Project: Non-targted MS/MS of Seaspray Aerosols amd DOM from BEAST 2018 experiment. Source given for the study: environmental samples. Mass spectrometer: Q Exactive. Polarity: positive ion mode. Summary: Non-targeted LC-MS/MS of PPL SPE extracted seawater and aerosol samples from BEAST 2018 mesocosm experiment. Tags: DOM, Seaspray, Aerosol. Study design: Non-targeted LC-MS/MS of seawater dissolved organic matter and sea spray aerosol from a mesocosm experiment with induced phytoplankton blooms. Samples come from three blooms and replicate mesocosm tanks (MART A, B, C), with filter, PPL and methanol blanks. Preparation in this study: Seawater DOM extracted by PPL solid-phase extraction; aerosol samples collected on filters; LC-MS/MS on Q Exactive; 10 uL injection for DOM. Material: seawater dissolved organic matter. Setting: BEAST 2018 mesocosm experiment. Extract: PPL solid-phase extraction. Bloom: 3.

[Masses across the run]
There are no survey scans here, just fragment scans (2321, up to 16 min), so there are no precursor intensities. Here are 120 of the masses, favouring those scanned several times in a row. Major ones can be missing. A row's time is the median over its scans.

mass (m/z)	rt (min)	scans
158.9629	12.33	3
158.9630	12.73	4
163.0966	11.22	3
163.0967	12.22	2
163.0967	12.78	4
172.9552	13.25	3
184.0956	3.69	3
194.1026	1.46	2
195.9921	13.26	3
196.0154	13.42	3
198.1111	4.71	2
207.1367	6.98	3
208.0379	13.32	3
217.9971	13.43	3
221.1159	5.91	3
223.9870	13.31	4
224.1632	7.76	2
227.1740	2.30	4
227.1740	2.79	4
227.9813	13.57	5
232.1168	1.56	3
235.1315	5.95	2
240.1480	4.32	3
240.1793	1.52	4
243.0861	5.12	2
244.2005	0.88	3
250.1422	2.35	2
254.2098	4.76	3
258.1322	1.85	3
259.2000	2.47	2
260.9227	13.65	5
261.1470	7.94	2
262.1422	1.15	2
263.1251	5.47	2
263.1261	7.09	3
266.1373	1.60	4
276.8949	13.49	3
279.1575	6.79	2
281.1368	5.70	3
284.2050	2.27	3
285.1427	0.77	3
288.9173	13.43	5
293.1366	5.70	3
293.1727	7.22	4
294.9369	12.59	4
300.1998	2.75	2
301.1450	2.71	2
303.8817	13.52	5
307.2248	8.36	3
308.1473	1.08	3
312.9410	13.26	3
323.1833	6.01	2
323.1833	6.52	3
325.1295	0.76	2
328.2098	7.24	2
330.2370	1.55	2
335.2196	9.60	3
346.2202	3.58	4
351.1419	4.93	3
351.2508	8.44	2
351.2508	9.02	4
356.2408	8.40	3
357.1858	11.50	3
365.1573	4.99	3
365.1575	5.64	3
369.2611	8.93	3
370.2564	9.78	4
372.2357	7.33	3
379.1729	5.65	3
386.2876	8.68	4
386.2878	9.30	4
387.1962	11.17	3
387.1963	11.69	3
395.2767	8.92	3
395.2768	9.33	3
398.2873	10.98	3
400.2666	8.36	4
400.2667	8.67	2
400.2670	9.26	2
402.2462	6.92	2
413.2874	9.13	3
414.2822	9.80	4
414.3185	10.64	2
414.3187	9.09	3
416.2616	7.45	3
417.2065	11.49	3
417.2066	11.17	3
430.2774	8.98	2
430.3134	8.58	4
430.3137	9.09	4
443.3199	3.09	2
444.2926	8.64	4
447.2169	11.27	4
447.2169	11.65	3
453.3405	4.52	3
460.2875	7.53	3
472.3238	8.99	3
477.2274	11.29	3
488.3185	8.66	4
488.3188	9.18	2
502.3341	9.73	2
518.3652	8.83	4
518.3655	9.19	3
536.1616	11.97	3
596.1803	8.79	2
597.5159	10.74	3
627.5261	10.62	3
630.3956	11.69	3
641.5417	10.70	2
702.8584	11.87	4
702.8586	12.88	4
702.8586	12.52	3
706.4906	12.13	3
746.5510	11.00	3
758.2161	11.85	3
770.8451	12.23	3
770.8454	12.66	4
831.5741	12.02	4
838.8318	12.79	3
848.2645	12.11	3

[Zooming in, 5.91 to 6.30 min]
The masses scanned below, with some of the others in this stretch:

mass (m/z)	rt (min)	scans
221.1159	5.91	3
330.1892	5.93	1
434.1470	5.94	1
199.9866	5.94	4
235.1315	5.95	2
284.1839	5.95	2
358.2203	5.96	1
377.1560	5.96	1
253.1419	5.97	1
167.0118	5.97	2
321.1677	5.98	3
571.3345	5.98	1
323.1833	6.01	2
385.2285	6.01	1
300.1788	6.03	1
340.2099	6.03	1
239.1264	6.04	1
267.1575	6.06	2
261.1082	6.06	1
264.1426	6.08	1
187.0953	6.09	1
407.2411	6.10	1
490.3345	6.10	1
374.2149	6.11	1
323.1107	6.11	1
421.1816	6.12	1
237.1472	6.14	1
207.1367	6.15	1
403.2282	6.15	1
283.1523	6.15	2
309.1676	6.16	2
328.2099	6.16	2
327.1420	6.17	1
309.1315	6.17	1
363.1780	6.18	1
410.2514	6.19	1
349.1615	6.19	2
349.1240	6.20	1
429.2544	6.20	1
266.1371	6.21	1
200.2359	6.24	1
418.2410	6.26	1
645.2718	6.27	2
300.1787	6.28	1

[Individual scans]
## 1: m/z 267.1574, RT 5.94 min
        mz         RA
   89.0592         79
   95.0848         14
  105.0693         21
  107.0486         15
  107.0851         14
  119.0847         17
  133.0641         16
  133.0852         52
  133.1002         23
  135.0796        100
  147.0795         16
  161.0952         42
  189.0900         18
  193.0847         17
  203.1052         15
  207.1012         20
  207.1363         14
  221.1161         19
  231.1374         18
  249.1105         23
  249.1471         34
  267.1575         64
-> The ion is C15H23O4+. Confidence 0.99.
Fragment ions: m/z 267.1575 C15H23O4+ (precursor); m/z 249.1471 C15H21O3+; m/z 231.1374 C15H19O2+; m/z 221.1161 C13H17O3+; m/z 207.1363 C13H19O2+; m/z 203.1052 C13H15O2+; m/z 193.0847 C11H13O3+; m/z 189.0900 C12H13O2+; m/z 161.0952 C11H13O+; m/z 147.0795 C10H11O+; m/z 135.0796 C9H11O+; m/z 133.1002 C10H13+; m/z 133.0641 C9H9O+; m/z 119.0847 C9H11+; m/z 107.0851 C8H11+; m/z 107.0486 C7H7O+; m/z 105.0693 C8H9+; m/z 95.0848 C7H11+

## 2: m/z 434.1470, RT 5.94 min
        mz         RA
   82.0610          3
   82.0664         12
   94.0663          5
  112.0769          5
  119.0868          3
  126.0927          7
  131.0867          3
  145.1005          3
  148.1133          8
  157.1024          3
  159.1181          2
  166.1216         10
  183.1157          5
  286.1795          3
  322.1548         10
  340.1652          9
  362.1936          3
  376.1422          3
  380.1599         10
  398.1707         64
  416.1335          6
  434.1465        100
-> Precursor loses HCl to 398.1707. Fragments with one fitting formula: 166.1216 C10H16NO+.

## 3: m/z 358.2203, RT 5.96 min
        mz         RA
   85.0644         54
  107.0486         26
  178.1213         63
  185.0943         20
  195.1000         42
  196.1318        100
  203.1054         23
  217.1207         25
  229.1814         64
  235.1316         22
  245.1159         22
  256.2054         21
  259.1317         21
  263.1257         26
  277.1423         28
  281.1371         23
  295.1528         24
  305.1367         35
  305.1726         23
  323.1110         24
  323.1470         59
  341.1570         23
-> Ion formula probably C18H32NO6+. Another ion of the same compound would help confirm this. Confidence 0.84.
Fragment ions: m/z 305.1726 C18H25O4+; m/z 295.1528 C16H23O5+; m/z 281.1371 C15H21O5+; m/z 277.1423 C16H21O4+; m/z 263.1257 C15H19O4+; m/z 259.1317 C16H19O3+; m/z 245.1159 C15H17O3+; m/z 229.1814 C16H23N+•; m/z 196.1318 C11H18NO2+; m/z 195.1000 C11H15O3+; m/z 185.0943 C13H13O+; m/z 178.1213 C11H16NO+; m/z 107.0486 C7H7O+; m/z 85.0644 C5H9O+

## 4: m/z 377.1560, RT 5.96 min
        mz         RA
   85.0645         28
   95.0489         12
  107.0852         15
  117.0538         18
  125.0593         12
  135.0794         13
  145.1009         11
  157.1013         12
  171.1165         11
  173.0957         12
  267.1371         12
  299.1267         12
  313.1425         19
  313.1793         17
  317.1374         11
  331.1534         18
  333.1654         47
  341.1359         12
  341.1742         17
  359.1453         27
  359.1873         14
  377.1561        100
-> The ion is C20H25O7+. This scan alone may not settle the call. Confidence 0.90.
Fragment ions: m/z 377.1561 C20H25O7+ (precursor); m/z 341.1359 C20H21O5+; m/z 299.1267 C18H19O4+; m/z 267.1371 C18H19O2+; m/z 173.0957 C12H13O+; m/z 171.1165 C13H15+; m/z 145.1009 C11H13+; m/z 135.0794 C9H11O+; m/z 125.0593 C7H9O2+; m/z 117.0538 C5H9O3+; m/z 107.0852 C8H11+; m/z 95.0489 C6H7O+; m/z 85.0645 C5H9O+

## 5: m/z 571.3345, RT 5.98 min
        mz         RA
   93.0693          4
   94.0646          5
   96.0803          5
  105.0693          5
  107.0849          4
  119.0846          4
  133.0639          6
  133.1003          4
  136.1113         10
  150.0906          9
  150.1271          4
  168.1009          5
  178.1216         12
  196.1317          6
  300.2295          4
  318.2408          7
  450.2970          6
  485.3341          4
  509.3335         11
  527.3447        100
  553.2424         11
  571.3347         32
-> Likely formula C32H46N2O7 ([M+H]+, ion C32H47N2O7+). Confidence 0.89.
Fragment ions: m/z 571.3347 C32H47N2O7+ (precursor); m/z 527.3447 C31H47N2O5+; m/z 509.3335 C31H45N2O4+; m/z 450.2970 C29H40NO3+; m/z 318.2408 C20H32NO2+; m/z 300.2295 C20H30NO+; m/z 196.1317 C11H18NO2+; m/z 178.1216 C11H16NO+; m/z 168.1009 C9H14NO2+; m/z 150.0906 C9H12NO+; m/z 136.1113 C9H14N+; m/z 133.1003 C10H13+; m/z 133.0639 C9H9O+; m/z 119.0846 C9H11+; m/z 107.0849 C8H11+; m/z 105.0693 C8H9+; m/z 96.0803 C6H10N+; m/z 94.0646 C6H8N+; m/z 93.0693 C7H9+

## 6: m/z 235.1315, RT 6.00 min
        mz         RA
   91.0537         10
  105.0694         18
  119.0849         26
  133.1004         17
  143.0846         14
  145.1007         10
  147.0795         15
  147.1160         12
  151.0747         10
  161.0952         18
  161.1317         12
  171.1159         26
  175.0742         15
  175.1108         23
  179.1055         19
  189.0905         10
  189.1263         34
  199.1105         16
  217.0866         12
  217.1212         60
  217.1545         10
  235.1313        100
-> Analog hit: Damsin | C=C1C(=O)OC2C1CCC(C)C1CCC(=O)C12C | [M+H]+ | delta -14.0157 | -CH2. That gives C14H18O3 ([M+H]+). Suggests one CH2 fewer (demethylated form or lower homolog). The scaffold is a hypothesis.
Fragment ions: m/z 235.1313 C14H19O3+ (precursor); m/z 217.1212 C14H17O2+; m/z 199.1105 C14H15O+; m/z 189.1263 C13H17O+; m/z 189.0905 C12H13O2+; m/z 175.1108 C12H15O+; m/z 175.0742 C11H11O2+; m/z 171.1159 C13H15+; m/z 161.1317 C12H17+; m/z 161.0952 C11H13O+; m/z 147.1160 C11H15+; m/z 147.0795 C10H11O+; m/z 145.1007 C11H13+; m/z 143.0846 C11H11+; m/z 133.1004 C10H13+; m/z 119.0849 C9H11+; m/z 105.0694 C8H9+; m/z 91.0537 C7H7+

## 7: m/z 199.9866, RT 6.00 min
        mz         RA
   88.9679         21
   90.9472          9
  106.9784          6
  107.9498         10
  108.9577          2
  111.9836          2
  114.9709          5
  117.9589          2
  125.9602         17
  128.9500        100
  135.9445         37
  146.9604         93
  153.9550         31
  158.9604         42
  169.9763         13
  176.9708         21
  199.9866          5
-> Reads as inorganic or metal-containing ion. Confidence 0.80.

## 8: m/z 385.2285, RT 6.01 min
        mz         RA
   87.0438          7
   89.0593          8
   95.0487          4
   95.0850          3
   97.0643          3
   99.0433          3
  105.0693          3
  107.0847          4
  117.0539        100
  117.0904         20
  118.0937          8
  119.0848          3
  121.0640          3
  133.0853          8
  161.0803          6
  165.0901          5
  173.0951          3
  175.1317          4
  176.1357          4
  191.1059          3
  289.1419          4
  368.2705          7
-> Fragments with one fitting formula: 165.0901 C10H13O2+, 133.0853 C6H13O3+, 117.0904 C6H13O2+, 117.0539 C5H9O3+, 89.0593 C4H9O2+, 87.0438 C4H7O2+.

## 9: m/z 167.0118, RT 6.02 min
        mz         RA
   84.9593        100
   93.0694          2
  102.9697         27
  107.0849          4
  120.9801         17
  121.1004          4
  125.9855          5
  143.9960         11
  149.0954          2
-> Reads as inorganic or metal-containing ion. Confidence 0.80.

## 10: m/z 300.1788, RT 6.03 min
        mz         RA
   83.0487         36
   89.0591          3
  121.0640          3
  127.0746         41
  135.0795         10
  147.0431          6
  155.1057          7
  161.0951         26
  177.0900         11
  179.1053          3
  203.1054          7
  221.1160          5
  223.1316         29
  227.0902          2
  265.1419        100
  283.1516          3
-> The ion is C15H26NO5+. Confidence 1.00.
Fragment ions: m/z 265.1419 C15H21O4+; m/z 223.1316 C13H19O3+; m/z 221.1160 C13H17O3+; m/z 203.1054 C13H15O2+; m/z 161.0951 C11H13O+; m/z 155.1057 C9H15O2+; m/z 147.0431 C9H7O2+; m/z 135.0795 C9H11O+; m/z 127.0746 C7H11O2+; m/z 83.0487 C5H7O+

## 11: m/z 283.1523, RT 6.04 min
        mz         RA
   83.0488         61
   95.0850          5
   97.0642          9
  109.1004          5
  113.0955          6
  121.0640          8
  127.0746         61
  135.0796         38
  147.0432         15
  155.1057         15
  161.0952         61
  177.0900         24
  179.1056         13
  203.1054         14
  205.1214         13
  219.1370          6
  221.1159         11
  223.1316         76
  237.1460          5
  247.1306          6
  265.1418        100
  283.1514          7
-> The ion is C15H23O5+. Confidence 1.00.
Fragment ions: m/z 283.1514 C15H23O5+ (precursor); m/z 265.1418 C15H21O4+; m/z 247.1306 C15H19O3+; m/z 237.1460 C14H21O3+; m/z 223.1316 C13H19O3+; m/z 221.1159 C13H17O3+; m/z 219.1370 C14H19O2+; m/z 205.1214 C13H17O2+; m/z 203.1054 C13H15O2+; m/z 179.1056 C11H15O2+; m/z 177.0900 C11H13O2+; m/z 161.0952 C11H13O+; m/z 155.1057 C9H15O2+; m/z 147.0432 C9H7O2+; m/z 135.0796 C9H11O+; m/z 127.0746 C7H11O2+; m/z 121.0640 C8H9O+; m/z 113.0955 C7H13O+; m/z 109.1004 C8H13+; m/z 97.0642 C6H9O+; m/z 95.0850 C7H11+; m/z 83.0488 C5H7O+

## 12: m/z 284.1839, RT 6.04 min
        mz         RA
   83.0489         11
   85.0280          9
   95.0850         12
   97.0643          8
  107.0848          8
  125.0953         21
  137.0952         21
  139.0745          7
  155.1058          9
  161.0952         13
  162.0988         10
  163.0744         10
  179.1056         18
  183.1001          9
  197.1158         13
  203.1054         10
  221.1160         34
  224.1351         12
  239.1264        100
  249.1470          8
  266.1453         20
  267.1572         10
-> Ranked ion formulas (unconfirmed): C15H26NO4+, score 0.85. If C15H26NO4+: peaks explained: 267.1572 C15H23O4+, 249.1470 C15H21O3+, 239.1264 C13H19O4+, 221.1160 C13H17O3+, 203.1054 C13H15O2+, 197.1158 C11H17O3+, 183.1001 C10H15O3+, 179.1056 C11H15O2+, 155.1058 C9H15O2+, 139.0745 C8H11O2+, 137.0952 C9H13O+, 125.0953 C8H13O+, 107.0848 C8H11+, 97.0643 C6H9O+, 95.0850 C7H11+, 85.0280 C4H5O2+, 83.0489 C5H7O+. Precursor loses C2H7N to 239.1264.

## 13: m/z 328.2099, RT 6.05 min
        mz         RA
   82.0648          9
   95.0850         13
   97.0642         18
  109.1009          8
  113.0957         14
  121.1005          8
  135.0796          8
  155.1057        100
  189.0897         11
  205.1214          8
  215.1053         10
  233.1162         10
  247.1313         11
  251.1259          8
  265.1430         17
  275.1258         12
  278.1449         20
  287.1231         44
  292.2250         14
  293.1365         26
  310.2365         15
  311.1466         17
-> Ion formula probably C17H30NO5+. This spectrum alone may not be enough to confirm it.

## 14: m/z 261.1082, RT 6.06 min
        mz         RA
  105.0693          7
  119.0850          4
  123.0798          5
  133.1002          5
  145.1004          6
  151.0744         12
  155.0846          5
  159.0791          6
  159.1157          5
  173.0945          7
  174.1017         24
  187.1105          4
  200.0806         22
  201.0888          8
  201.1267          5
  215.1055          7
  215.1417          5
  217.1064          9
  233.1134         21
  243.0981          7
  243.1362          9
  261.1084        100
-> Ion formula probably C13H18NaO4+. Confidence 0.56.
Fragment ions: m/z 261.1084 C13H18NaO4+ (precursor); m/z 243.0981 C13H16NaO3+; m/z 233.1134 C12H18NaO3+; m/z 201.0888 C13H13O2+; m/z 187.1105 C13H15O+; m/z 173.0945 C12H13O+; m/z 159.1157 C12H15+; m/z 159.0791 C11H11O+; m/z 155.0846 C12H11+; m/z 151.0744 C9H11O2+; m/z 145.1004 C11H13+; m/z 133.1002 C10H13+; m/z 123.0798 C8H11O+; m/z 119.0850 C9H11+; m/z 105.0693 C8H9+

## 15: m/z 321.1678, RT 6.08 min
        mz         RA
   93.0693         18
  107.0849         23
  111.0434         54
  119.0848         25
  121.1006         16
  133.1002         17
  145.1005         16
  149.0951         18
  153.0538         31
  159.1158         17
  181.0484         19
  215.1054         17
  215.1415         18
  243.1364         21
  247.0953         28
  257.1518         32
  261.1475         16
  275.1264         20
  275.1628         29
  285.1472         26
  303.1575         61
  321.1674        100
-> The ion is C18H25O5+. Confidence 0.99.
Fragment ions: m/z 321.1674 C18H25O5+ (precursor); m/z 303.1575 C18H23O4+; m/z 285.1472 C18H21O3+; m/z 275.1628 C17H23O3+; m/z 275.1264 C16H19O4+; m/z 261.1475 C16H21O3+; m/z 257.1518 C17H21O2+; m/z 247.0953 C14H15O4+; m/z 243.1364 C16H19O2+; m/z 215.1415 C15H19O+; m/z 215.1054 C14H15O2+; m/z 181.0484 C9H9O4+; m/z 159.1158 C12H15+; m/z 153.0538 C8H9O3+; m/z 149.0951 C10H13O+; m/z 145.1005 C11H13+; m/z 133.1002 C10H13+; m/z 121.1006 C9H13+; m/z 119.0848 C9H11+; m/z 111.0434 C6H7O2+; m/z 107.0849 C8H11+; m/z 93.0693 C7H9+

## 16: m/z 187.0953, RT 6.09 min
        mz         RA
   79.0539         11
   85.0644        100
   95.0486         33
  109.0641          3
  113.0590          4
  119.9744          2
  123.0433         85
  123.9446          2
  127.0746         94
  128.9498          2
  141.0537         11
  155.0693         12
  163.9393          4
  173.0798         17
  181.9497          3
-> Likely formula C9H14O4 ([M+H]+, ion C9H15O4+). Confidence 0.88.
Fragment ions: m/z 173.0798 C8H13O4+; m/z 155.0693 C8H11O3+; m/z 141.0537 C7H9O3+; m/z 127.0746 C7H11O2+; m/z 123.0433 C7H7O2+; m/z 113.0590 C6H9O2+; m/z 95.0486 C6H7O+; m/z 85.0644 C5H9O+; m/z 79.0539 C6H7+

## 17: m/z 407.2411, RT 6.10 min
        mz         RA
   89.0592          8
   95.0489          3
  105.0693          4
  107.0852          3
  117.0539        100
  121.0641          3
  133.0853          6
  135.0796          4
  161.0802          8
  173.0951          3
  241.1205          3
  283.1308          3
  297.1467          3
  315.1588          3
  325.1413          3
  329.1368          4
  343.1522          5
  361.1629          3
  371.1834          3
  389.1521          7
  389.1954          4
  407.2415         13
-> Ranked ion formulas (unconfirmed): C23H35O6+, score 0.15. Fragments with one fitting formula: 161.0802 C7H13O4+, 133.0853 C6H13O3+, 117.0539 C5H9O3+, 89.0592 C4H9O2+.

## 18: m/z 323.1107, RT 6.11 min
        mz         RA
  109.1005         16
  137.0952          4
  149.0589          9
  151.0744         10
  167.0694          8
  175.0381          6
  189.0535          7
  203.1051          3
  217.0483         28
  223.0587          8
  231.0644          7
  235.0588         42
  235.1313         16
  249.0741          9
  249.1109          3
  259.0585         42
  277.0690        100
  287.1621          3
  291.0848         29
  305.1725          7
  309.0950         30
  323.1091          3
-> Likely formula C16H18O7 ([M+H]+, ion C16H19O7+). Confidence 0.85.
Fragment ions: m/z 323.1091 C16H19O7+ (precursor); m/z 309.0950 C15H17O7+; m/z 291.0848 C15H15O6+; m/z 277.0690 C14H13O6+; m/z 259.0585 C14H11O5+; m/z 249.0741 C13H13O5+; m/z 235.1313 C14H19O3+; m/z 235.0588 C12H11O5+; m/z 231.0644 C13H11O4+; m/z 223.0587 C11H11O5+; m/z 217.0483 C12H9O4+; m/z 189.0535 C11H9O3+; m/z 175.0381 C10H7O3+; m/z 167.0694 C9H11O3+; m/z 151.0744 C9H11O2+; m/z 149.0589 C9H9O2+; m/z 109.1005 C8H13+

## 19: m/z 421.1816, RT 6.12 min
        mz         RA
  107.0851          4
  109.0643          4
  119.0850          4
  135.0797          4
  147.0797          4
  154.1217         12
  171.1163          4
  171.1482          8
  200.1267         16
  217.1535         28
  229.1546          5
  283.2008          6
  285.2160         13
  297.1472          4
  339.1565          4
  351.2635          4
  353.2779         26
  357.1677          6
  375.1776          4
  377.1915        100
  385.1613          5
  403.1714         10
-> Precursor loses CO2 to 377.1915. Fragments with one fitting formula: 171.1482 C9H19N2O+, 154.1217 C9H16NO+.

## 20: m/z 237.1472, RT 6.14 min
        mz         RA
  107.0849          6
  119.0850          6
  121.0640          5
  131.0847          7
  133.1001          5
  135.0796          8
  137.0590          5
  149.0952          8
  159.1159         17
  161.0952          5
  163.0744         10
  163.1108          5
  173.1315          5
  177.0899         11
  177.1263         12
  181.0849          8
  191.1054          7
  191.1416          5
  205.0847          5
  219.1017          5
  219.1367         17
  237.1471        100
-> Likely formula C14H20O3 ([M+H]+, ion C14H21O3+). Confidence 0.89.
Fragment ions: m/z 237.1471 C14H21O3+ (precursor); m/z 219.1367 C14H19O2+; m/z 191.1416 C13H19O+; m/z 191.1054 C12H15O2+; m/z 181.0849 C10H13O3+; m/z 177.1263 C12H17O+; m/z 177.0899 C11H13O2+; m/z 173.1315 C13H17+; m/z 163.1108 C11H15O+; m/z 163.0744 C10H11O2+; m/z 161.0952 C11H13O+; m/z 159.1159 C12H15+; m/z 149.0952 C10H13O+; m/z 137.0590 C8H9O2+; m/z 135.0796 C9H11O+; m/z 133.1001 C10H13+; m/z 131.0847 C10H11+; m/z 121.0640 C8H9O+; m/z 119.0850 C9H11+; m/z 107.0849 C8H11+

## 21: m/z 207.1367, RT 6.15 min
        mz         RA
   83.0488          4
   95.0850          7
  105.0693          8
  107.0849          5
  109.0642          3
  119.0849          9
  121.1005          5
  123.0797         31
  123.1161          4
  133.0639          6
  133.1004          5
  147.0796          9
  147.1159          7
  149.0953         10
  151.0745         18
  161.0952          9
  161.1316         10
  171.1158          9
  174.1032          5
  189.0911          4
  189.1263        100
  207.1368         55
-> The ion is C13H19O2+. Confidence 1.00.
Fragment ions: m/z 207.1368 C13H19O2+ (precursor); m/z 189.1263 C13H17O+; m/z 171.1158 C13H15+; m/z 161.1316 C12H17+; m/z 161.0952 C11H13O+; m/z 151.0745 C9H11O2+; m/z 149.0953 C10H13O+; m/z 147.1159 C11H15+; m/z 147.0796 C10H11O+; m/z 133.1004 C10H13+; m/z 133.0639 C9H9O+; m/z 123.0797 C8H11O+; m/z 121.1005 C9H13+; m/z 119.0849 C9H11+; m/z 107.0849 C8H11+; m/z 105.0693 C8H9+; m/z 95.0850 C7H11+

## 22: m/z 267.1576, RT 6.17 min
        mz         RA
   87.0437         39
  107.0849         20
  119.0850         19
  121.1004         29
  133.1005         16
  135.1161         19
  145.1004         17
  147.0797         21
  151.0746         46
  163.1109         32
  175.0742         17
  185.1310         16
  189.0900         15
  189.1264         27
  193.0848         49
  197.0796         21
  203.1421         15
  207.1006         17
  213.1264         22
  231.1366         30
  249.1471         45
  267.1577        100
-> Likely formula C15H22O4 ([M+H]+, ion C15H23O4+). Confidence 0.75.
Fragment ions: m/z 267.1577 C15H23O4+ (precursor); m/z 249.1471 C15H21O3+; m/z 231.1366 C15H19O2+; m/z 213.1264 C15H17O+; m/z 207.1006 C12H15O3+; m/z 203.1421 C14H19O+; m/z 197.0796 C10H13O4+; m/z 193.0848 C11H13O3+; m/z 189.1264 C13H17O+; m/z 189.0900 C12H13O2+; m/z 185.1310 C14H17+; m/z 163.1109 C11H15O+; m/z 151.0746 C9H11O2+; m/z 147.0797 C10H11O+; m/z 145.1004 C11H13+; m/z 135.1161 C10H15+; m/z 133.1005 C10H13+; m/z 121.1004 C9H13+; m/z 119.0850 C9H11+; m/z 107.0849 C8H11+; m/z 87.0437 C4H7O2+

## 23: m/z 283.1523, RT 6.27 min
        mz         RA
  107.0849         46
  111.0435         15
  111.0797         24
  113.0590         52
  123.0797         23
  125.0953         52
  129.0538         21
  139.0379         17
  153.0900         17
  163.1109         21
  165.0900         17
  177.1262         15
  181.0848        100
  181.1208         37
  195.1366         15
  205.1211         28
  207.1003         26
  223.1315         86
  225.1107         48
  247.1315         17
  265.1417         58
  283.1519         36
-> The ion is C15H23O5+. Confidence 1.00.
Fragment ions: m/z 283.1519 C15H23O5+ (precursor); m/z 265.1417 C15H21O4+; m/z 247.1315 C15H19O3+; m/z 225.1107 C12H17O4+; m/z 223.1315 C13H19O3+; m/z 207.1003 C12H15O3+; m/z 205.1211 C13H17O2+; m/z 195.1366 C12H19O2+; m/z 181.1208 C11H17O2+; m/z 181.0848 C10H13O3+; m/z 177.1262 C12H17O+; m/z 165.0900 C10H13O2+; m/z 163.1109 C11H15O+; m/z 153.0900 C9H13O2+; m/z 139.0379 C7H7O3+; m/z 129.0538 C6H9O3+; m/z 125.0953 C8H13O+; m/z 123.0797 C8H11O+; m/z 113.0590 C6H9O2+; m/z 111.0797 C7H11O+; m/z 111.0435 C6H7O2+; m/z 107.0849 C8H11+

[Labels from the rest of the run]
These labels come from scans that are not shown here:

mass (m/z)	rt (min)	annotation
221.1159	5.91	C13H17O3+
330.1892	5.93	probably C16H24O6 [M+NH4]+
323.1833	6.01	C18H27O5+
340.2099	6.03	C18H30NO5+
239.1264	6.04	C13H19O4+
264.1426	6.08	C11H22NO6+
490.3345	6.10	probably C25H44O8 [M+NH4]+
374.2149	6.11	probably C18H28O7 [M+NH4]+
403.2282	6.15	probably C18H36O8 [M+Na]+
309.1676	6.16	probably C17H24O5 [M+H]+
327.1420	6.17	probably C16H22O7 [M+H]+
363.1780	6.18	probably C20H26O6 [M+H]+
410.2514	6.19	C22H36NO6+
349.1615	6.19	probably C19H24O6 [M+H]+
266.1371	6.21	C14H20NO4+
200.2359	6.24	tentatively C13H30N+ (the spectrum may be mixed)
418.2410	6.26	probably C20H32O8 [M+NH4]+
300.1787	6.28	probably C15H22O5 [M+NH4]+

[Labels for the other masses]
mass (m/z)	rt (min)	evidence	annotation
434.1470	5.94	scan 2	unknown
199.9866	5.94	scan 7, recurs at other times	probably an inorganic or metal-containing ion (perhaps background, or a peak's tail)
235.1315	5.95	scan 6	probably C14H18O3 [M+H]+
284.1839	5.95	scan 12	unknown
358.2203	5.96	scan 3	tentatively C18H32NO6+
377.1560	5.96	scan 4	probably C20H25O7+
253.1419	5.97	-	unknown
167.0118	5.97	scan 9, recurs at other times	probably an inorganic or metal-containing ion (perhaps background, or a peak's tail)
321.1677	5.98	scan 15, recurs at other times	C18H25O5+ (perhaps background, or a peak's tail)
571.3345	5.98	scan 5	probably C32H46N2O7 [M+H]+
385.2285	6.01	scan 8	unknown
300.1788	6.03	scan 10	C15H26NO5+
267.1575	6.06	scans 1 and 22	probably C15H22O4 [M+H]+
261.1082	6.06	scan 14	tentatively C13H18NaO4+
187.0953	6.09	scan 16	probably C9H14O4 [M+H]+
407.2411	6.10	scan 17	unknown
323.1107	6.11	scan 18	probably C16H18O7 [M+H]+
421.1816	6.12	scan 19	unknown
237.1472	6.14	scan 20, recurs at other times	probably C14H20O3 [M+H]+ (perhaps background, or a peak's tail)
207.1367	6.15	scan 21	C13H19O2+
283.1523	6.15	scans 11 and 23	C15H23O5+
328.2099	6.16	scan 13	tentatively C17H30NO5+
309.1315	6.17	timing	probably [M+H-H2O]+ of the molecule that gives 327.1420 (C16H22O7)
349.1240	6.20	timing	probably [M+Na]+ of the molecule that gives 327.1420 (C16H22O7)
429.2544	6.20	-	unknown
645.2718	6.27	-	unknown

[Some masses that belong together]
- At 6.17 min, 3 masses probably come from one molecule, C16H22O7: 327.1420 [M+H]+, 349.1240 [M+Na]+ and 309.1315 [M+H-H2O]+.